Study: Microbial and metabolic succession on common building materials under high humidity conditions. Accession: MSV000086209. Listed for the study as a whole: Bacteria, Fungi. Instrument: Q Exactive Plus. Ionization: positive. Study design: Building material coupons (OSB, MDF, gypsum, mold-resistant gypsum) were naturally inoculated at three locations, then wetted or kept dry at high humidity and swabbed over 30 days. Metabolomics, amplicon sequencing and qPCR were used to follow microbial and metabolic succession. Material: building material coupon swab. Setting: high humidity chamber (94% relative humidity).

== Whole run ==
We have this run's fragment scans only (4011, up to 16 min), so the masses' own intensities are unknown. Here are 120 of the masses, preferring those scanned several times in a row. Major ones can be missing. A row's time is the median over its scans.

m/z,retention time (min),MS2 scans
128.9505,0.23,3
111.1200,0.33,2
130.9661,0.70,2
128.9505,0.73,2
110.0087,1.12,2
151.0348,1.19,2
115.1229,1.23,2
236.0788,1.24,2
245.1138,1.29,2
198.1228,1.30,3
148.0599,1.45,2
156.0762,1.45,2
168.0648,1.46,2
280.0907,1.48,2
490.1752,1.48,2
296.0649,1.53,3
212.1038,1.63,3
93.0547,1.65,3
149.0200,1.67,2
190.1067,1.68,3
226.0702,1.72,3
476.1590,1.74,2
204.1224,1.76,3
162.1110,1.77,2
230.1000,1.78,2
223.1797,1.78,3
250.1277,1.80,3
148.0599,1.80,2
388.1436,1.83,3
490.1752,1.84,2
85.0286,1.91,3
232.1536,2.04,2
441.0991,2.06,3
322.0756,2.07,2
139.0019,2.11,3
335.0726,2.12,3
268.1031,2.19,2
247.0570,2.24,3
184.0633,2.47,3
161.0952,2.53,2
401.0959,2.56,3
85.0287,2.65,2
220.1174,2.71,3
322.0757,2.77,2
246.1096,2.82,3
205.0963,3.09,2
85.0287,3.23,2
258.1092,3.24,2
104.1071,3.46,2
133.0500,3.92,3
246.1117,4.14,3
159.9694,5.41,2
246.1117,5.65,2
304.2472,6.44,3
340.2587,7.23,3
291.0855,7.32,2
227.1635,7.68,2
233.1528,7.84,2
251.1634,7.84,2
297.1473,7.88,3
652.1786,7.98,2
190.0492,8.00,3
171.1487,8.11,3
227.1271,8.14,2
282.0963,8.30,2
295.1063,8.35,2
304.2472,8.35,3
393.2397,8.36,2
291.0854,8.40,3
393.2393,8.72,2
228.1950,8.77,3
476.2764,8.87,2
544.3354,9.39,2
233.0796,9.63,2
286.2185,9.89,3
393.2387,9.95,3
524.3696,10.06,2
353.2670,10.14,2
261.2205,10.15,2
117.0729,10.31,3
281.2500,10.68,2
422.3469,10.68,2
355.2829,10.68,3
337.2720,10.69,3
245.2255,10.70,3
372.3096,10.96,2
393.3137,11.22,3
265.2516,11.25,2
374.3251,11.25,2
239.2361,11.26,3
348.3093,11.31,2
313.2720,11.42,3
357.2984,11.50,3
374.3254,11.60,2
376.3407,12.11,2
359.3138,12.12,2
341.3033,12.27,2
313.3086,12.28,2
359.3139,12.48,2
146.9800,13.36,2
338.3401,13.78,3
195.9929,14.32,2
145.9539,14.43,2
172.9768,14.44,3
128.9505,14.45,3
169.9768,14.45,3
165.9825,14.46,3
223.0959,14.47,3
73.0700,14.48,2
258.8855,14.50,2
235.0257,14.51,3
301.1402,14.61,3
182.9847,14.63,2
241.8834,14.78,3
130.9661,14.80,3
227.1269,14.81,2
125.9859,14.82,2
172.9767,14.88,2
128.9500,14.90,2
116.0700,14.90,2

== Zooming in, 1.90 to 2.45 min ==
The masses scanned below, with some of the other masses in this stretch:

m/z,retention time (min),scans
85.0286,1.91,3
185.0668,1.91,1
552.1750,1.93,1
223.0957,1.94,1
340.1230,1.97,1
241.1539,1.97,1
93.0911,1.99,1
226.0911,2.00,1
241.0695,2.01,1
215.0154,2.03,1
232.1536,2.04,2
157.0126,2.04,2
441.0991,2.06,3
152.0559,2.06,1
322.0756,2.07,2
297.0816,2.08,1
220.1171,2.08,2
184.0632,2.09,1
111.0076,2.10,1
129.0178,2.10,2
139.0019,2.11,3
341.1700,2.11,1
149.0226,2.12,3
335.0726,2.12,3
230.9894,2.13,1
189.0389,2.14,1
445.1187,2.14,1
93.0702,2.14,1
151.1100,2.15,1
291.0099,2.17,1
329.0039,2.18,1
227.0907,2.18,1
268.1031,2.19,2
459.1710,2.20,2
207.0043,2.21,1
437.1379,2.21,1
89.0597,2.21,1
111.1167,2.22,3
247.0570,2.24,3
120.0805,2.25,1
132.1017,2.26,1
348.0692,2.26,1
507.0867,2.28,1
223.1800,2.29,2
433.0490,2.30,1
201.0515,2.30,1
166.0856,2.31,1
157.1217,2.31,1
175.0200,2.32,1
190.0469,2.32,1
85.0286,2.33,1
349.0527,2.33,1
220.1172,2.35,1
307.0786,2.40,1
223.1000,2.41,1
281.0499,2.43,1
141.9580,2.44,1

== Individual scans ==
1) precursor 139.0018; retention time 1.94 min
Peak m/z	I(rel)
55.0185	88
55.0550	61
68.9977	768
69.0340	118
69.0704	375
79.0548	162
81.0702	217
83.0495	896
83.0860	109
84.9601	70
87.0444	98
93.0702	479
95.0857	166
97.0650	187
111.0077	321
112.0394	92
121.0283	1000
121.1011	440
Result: Composition C6H3O4+; not identified further. This scan alone may not settle the call. Some main peaks are unassigned, so the spectrum may be mixed.

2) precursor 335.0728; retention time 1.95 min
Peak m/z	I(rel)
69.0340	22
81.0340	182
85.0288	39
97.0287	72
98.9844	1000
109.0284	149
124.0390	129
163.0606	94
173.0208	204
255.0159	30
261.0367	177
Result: Likely formula C9H19O11P ([M+H]+, ion C9H20O11P+).
Annotated peaks:
  81.0340: C5H5O+
  97.0287: C5H5O2+
  98.9844: H4O4P+
  109.0284: C6H5O2+
  163.0606: C6H11O5+ (loss of C3H9O6P)
  173.0208: C3H10O6P+ (loss of C6H10O5)
  261.0367: C6H14O9P+ (loss of C3H6O2)
Candidates for C9H19O11P [M+H]+, with the chance of each:
  Glycerylphosphoinositol, O=P(O)(OCC(O)CO)OC1C(O)C(O)C(O)C(O)C1O (0.39)
  O=P(O)(OCC(O)CO)OC1OC(CO)C(O)C(O)C1O (0.04)
  O=P(O)(OC(CO)CO)OC1C(O)C(O)C(O)C(O)C1O (in silico) (0.03)
  not listed (0.54)

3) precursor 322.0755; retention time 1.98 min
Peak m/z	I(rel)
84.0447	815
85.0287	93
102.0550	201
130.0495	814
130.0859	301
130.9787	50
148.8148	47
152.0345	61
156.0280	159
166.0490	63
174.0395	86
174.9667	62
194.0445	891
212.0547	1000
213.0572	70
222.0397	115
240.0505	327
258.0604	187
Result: Likely formula C11H15NO10 ([M+H]+, ion C11H16NO10+).
Annotated peaks:
  84.0447: C4H6NO+
  85.0287: C4H5O2+
  102.0550: C4H8NO2+
  130.0495: C5H8NO3+ (loss of C6H8O7)
  130.0859: C6H12NO2+ (loss of C5H4O8)
  152.0345: C7H6NO3+ (loss of C4H10O7)
  166.0490: C8H8NO3+ (loss of C3H8O7)
  174.0395: C6H8NO5+ (loss of C5H8O5)
  194.0445: C9H8NO4+
  212.0547: C9H10NO5+ (loss of C2H6O5)
  222.0397: C10H8NO5+
  240.0505: C10H10NO6+
  258.0604: C10H12NO7+ (loss of CH2O2 + H2O)

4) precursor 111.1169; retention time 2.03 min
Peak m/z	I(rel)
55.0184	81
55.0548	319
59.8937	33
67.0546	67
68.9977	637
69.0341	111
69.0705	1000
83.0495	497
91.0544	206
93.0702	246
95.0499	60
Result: Ion formula probably C8H15+.

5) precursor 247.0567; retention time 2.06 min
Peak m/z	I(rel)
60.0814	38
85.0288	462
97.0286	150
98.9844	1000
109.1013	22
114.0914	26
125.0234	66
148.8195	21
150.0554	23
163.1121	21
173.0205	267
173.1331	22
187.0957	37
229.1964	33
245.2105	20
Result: [M+H]+ of C6H15O8P; best candidate, uncertain: glycero-3-phospho-(1'-glycerol), O=P(O)(OCC(O)CO)OCC(O)CO.
Annotated peaks:
  85.0288: C4H5O2+
  97.0286: C5H5O2+
  98.9844: H4O4P+ (loss of C6H12O4)
  125.0234: C6H5O3+
  173.0205: C3H10O6P+ (loss of C3H6O2)
Candidates for C6H15O8P [M+H]+, with the chance of each:
  glycero-3-phospho-(1'-glycerol), O=P(O)(OCC(O)CO)OCC(O)CO (0.52)
  bis(1,3-dihydroxypropan-2-yl) hydrogen phosphate, O=P(O)(OC(CO)CO)OC(CO)CO (0.07)
  O=P(O)(OCC(O)CO)OC(CO)CO (0.04)
  not listed (0.37)

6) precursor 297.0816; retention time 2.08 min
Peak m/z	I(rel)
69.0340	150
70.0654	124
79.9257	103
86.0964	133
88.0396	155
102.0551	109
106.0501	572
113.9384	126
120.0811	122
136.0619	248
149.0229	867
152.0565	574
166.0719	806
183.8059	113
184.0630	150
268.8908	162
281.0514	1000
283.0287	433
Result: Likely siloxane background ion. This scan alone may not settle the call.

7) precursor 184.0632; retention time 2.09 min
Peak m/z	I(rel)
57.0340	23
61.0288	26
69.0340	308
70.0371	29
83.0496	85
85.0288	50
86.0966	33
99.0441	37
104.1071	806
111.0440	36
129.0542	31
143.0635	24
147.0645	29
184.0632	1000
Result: Ion formula probably C5H14NO4S+.
Annotated peaks:
  69.0340: C4H5O+
  83.0496: C5H7O+
  85.0288: C4H5O2+
  86.0966: C5H12N+ (loss of H2O4S)
  99.0441: C5H7O2+
  104.1071: C5H14NO+ (loss of SO3)
  184.0632: precursor

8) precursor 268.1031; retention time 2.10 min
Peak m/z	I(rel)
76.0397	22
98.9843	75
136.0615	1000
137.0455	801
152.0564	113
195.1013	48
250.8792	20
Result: Likely Adenosine, Nc1ncnc2c1ncn2C1OC(CO)C(O)C1O (C10H13N5O4, [M+H]+).
Annotated peaks:
  136.0615: C5H6N5+ protonated adenine
  137.0455: C5H5N4O+ (loss of C5H9NO3)
  152.0564: C5H6N5O+ (loss of C5H8O3)
Candidates for C10H13N5O4 [M+H]+, with the chance of each:
  Adenosine, Nc1ncnc2c1ncn2C1OC(CO)C(O)C1O (0.90)
  not listed (0.10)

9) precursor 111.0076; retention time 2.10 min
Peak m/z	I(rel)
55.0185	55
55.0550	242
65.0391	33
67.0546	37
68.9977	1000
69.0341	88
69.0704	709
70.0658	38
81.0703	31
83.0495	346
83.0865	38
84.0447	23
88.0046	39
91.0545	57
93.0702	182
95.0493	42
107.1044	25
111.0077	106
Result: Composition C5H3O3+; not identified further. Possibly formed in the source.

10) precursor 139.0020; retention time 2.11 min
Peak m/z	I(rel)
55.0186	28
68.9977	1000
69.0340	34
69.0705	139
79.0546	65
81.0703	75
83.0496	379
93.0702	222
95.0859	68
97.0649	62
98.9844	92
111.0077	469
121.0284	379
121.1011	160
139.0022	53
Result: Composition C6H3O4+; not identified further. This scan alone may not settle the call.
Annotated peaks:
  68.9977: C3HO2+ (loss of C3H2O2)
  111.0077: C5H3O3+ (loss of CO)
  139.0022: precursor
Candidates for C6H4O5 [M+H-H2O]+, with the chance of each:
  4-hydroxy-6-oxopyran-3-carboxylic acid, O=C(O)c1coc(=O)cc1O (0.13)
  2-hydroxy-6-oxopyran-4-carboxylic acid, O=C(O)c1cc(O)oc(=O)c1 (0.08)
  4-hydroxy-6-oxopyran-2-carboxylic acid, O=C(O)c1cc(O)cc(=O)o1 (0.07)
  not listed (0.72)

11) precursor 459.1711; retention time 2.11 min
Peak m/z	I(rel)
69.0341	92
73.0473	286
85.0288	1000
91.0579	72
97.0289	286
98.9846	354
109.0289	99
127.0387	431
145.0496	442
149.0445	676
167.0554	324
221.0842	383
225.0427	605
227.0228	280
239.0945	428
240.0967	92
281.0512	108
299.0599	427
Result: By mass alone: 109.0289 C6H5O2+, 97.0289 C5H5O2+, 85.0288 C4H5O2+, 69.0341 C4H5O+. No confident formula. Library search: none.

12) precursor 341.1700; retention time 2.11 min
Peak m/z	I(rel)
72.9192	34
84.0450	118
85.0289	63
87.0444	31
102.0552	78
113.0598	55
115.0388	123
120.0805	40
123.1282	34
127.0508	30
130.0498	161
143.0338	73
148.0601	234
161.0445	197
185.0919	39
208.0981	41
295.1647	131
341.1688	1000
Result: Ion formula probably C16H25N2O6+.
Annotated peaks:
  84.0450: C4H6NO+
  85.0289: C4H5O2+
  87.0444: C4H7O2+
  102.0552: C4H8NO2+
  113.0598: C6H9O2+
  115.0388: C5H7O3+
  120.0805: C8H10N+
  127.0508: C5H7N2O2+
  130.0498: C5H8NO3+
  143.0338: C6H7O4+ (loss of C10H18N2O2)
  148.0601: C5H10NO4+ (loss of C11H15NO2)
  161.0445: C6H9O5+ (loss of C10H16N2O)
  185.0919: C8H13N2O3+ (loss of C8H12O3)
  295.1647: C15H23N2O4+ (loss of CH2O2)
  341.1688: precursor

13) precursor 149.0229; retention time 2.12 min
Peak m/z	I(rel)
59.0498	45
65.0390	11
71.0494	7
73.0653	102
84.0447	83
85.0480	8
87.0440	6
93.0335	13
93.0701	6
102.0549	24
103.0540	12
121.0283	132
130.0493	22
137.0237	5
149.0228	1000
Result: Ion formula probably C8H5O3+.

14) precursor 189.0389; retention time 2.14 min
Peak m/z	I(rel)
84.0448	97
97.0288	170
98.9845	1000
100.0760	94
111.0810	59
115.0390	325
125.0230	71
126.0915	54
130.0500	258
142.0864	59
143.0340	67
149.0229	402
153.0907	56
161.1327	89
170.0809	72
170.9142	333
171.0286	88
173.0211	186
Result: Ion formula probably C7H9O6+. Some main peaks are unassigned, so the spectrum may be mixed.

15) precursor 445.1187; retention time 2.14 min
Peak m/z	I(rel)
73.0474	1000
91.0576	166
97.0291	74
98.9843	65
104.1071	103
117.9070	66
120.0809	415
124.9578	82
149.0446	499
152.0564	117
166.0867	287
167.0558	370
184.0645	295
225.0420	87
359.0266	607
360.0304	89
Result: Likely siloxane background ion.

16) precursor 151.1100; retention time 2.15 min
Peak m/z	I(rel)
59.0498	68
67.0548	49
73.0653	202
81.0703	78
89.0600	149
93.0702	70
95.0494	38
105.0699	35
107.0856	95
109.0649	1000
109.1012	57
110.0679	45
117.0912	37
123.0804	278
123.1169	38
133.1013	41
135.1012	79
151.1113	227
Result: Likely formula C10H14O ([M+H]+, ion C10H15O+).
Annotated peaks:
  59.0498: C3H7O+ (loss of C7H8)
  67.0548: C5H7+ (loss of C5H8O)
  73.0653: C4H9O+ (loss of C6H6)
  81.0703: C6H9+ (loss of C4H6O)
  93.0702: C7H9+ (loss of C3H6O)
  107.0856: C8H11+ (loss of C2H4O)
  109.0649: C7H9O+ (loss of C3H6)
  109.1012: C8H13+ (loss of C2H2O)
  123.0804: C8H11O+ (loss of C2H4)
  133.1013: C10H13+ (loss of H2O)
  151.1113: precursor
Candidates for C10H14O [M+H]+, with the chance of each:
  2-Methyl-5-(prop-1-en-2-yl)cyclohex-3-enone, C=C(C)C1C=CC(C)C(=O)C1 (0.43)
  1s-(-)-Verbenone, CC1=CC(=O)C2CC1C2(C)C (0.09)
  Carvone, C=C(C)C1CC=C(C)C(=O)C1 (0.04)
  not listed (0.44)

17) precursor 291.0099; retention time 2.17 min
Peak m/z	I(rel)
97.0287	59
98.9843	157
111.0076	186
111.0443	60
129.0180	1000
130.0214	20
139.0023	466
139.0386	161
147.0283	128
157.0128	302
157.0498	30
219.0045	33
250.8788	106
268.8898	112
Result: Likely formula C6H11O11P ([M+H]+, ion C6H12O11P+).
Annotated peaks:
  97.0287: C5H5O2+
  98.9843: H4O4P+ (loss of C6H8O7)
  111.0076: C5H3O3+
  111.0443: C6H7O2+
  129.0180: C5H5O4+
  147.0283: C5H7O5+ (loss of CH5O6P)
  157.0128: C6H5O5+

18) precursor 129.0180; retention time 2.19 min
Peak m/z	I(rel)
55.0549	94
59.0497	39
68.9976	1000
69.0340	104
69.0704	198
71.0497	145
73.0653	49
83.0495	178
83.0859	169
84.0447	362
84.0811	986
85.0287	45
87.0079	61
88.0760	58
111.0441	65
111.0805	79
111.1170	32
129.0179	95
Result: Mass differences fit C2H4O2 to 68.9976. By mass alone: 87.0079 C3H3O3+, 69.0340 C4H5O+. No confident formula. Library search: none.

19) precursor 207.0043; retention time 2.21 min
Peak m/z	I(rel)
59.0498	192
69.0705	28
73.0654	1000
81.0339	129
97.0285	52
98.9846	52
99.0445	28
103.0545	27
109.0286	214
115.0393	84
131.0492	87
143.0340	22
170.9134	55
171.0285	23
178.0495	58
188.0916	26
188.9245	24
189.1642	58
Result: Ion formula probably C6H8O6P+. This spectrum alone may not be enough to confirm it. Some main peaks are unassigned, so the spectrum may be mixed.

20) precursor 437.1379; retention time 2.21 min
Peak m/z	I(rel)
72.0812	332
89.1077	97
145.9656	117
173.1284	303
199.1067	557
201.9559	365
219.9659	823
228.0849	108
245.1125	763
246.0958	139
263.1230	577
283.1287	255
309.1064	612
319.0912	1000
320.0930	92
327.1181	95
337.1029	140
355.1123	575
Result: [M+H]+ of C16H24N2O12; best candidate, uncertain: Rhizoferrin, O=C(O)CC(O)(CC(=O)NCCCCNC(=O)CC(O)(CC(=O)O)C(=O)O)C(=O)O.
Annotated peaks:
  72.0812: C4H10N+
  89.1077: C4H13N2+
  173.1284: C8H17N2O2+
  245.1125: C10H17N2O5+ (loss of C6H8O7)
  263.1230: C10H19N2O6+ (loss of C6H6O6)
  283.1287: C13H19N2O5+ (loss of C3H6O7)
  319.0912: C15H15N2O6+
  327.1181: C14H19N2O7+ (loss of C2H6O5)
  337.1029: C15H17N2O7+
  355.1123: C15H19N2O8+
Candidates for C16H24N2O12 [M+H]+, with the chance of each:
  Rhizoferrin, O=C(O)CC(O)(CC(=O)NCCCCNC(=O)CC(O)(CC(=O)O)C(=O)O)C(=O)O (0.51)
  O=C(CC(O)C(C(=O)O)C(=O)O)NCCCCNC(=O)CC(O)C(C(=O)O)C(=O)O (0.10)
  not listed (0.39)

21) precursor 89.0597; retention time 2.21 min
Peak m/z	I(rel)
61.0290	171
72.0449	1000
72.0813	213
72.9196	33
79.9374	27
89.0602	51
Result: Composition C4H9O2+; not identified further. This scan alone may not settle the call. Some main peaks are unassigned, so the spectrum may be mixed.

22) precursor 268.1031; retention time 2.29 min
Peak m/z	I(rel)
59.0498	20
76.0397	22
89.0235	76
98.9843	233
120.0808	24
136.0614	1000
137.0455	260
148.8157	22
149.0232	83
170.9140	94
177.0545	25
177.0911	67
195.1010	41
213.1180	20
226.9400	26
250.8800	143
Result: Tentatively Adenosine, Nc1ncnc2c1ncn2C1OC(CO)C(O)C1O or a related isomer (C10H13N5O4, [M+H]+).
Annotated peaks:
  89.0235: C3H5O3+ (loss of C7H9N5O)
  136.0614: C5H6N5+ (loss of C5H8O4)
  137.0455: C5H5N4O+ (loss of C5H9NO3)
Candidates for C10H13N5O4 [M+H]+, with the chance of each:
  Adenosine, Nc1ncnc2c1ncn2C1OC(CO)C(O)C1O (0.29)
  not listed (0.71)

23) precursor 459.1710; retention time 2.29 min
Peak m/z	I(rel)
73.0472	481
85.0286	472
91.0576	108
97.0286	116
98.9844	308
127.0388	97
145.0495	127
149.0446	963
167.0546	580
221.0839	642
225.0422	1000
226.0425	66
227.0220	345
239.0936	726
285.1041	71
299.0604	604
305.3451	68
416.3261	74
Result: Likely siloxane background ion.

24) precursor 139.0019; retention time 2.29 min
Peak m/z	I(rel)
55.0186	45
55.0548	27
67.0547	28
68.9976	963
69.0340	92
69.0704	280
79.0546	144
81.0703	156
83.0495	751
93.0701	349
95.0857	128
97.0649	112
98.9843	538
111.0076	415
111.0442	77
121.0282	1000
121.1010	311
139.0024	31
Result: Composition C6H3O4+; not identified further. This scan alone may not settle the call. Some main peaks are unassigned, so the spectrum may be mixed.

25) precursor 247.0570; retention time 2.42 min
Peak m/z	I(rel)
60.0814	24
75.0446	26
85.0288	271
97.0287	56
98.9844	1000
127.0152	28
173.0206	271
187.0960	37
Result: [M+H]+ of C6H15O8P; best candidate, uncertain: glycero-3-phospho-(1'-glycerol), O=P(O)(OCC(O)CO)OCC(O)CO.
Annotated peaks:
  85.0288: C4H5O2+
  97.0287: C5H5O2+
  98.9844: H4O4P+ (loss of C6H12O4)
  173.0206: C3H10O6P+ (loss of C3H6O2)
Candidates for C6H15O8P [M+H]+, with the chance of each:
  glycero-3-phospho-(1'-glycerol), O=P(O)(OCC(O)CO)OCC(O)CO (0.53)
  bis(1,3-dihydroxypropan-2-yl) hydrogen phosphate, O=P(O)(OC(CO)CO)OC(CO)CO (0.07)
  O=P(O)(OCC(O)CO)OC(CO)CO (0.04)
  not listed (0.36)

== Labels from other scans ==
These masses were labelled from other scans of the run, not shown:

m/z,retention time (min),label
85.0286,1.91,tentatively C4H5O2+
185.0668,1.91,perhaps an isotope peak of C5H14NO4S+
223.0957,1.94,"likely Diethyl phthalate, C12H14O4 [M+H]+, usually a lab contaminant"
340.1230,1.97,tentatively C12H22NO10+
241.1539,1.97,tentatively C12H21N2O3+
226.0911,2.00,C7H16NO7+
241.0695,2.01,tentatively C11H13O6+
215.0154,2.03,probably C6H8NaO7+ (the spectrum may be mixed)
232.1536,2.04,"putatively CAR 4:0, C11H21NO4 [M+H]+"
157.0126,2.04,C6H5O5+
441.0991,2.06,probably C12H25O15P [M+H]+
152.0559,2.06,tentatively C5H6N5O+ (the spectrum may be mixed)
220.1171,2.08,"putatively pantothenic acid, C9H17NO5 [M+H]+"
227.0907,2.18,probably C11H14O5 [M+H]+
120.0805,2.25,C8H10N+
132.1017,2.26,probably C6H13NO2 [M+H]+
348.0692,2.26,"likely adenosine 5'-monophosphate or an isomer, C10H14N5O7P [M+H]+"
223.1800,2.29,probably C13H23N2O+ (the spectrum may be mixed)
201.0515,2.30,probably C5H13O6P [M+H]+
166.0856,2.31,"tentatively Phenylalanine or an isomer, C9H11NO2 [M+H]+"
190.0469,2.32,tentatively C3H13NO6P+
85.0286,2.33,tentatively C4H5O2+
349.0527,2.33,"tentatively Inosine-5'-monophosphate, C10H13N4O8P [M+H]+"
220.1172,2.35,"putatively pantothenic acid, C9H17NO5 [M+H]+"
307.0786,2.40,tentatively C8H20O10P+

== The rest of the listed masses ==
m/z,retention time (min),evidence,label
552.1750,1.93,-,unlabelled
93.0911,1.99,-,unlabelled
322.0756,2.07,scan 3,probably C11H15NO10 [M+H]+
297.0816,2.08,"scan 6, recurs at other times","probably a siloxane background ion (perhaps background, or a peak's tail)"
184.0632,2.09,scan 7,tentatively C5H14NO4S+
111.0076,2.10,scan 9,probably C5H3O3+
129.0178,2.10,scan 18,unlabelled
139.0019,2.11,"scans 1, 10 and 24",probably C6H3O4+ (the spectrum may be mixed)
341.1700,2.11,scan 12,tentatively C16H25N2O6+
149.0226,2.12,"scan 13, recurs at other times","tentatively C8H5O3+ (perhaps background, or a peak's tail)"
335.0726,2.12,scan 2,probably C9H19O11P [M+H]+
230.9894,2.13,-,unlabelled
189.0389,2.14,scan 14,tentatively C7H9O6+ (the spectrum may be mixed)
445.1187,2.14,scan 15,probably a siloxane background ion
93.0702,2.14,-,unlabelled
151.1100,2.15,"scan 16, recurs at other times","probably C10H14O [M+H]+ (perhaps background, or a peak's tail)"
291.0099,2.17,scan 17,probably C6H11O11P [M+H]+
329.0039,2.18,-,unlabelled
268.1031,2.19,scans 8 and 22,"likely Adenosine, C10H13N5O4 [M+H]+"
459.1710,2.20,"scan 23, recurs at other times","probably a siloxane background ion (perhaps background, or a peak's tail)"
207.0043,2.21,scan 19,tentatively C6H8O6P+ (the spectrum may be mixed)
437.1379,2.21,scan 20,"tentatively Rhizoferrin, C16H24N2O12 [M+H]+"
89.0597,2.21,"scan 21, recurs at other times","probably C4H9O2+ (the spectrum may be mixed) (perhaps background, or a peak's tail)"
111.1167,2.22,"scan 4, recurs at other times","tentatively C8H15+ (perhaps background, or a peak's tail)"
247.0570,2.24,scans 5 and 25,"tentatively glycero-3-phospho-(1'-glycerol), C6H15O8P [M+H]+"
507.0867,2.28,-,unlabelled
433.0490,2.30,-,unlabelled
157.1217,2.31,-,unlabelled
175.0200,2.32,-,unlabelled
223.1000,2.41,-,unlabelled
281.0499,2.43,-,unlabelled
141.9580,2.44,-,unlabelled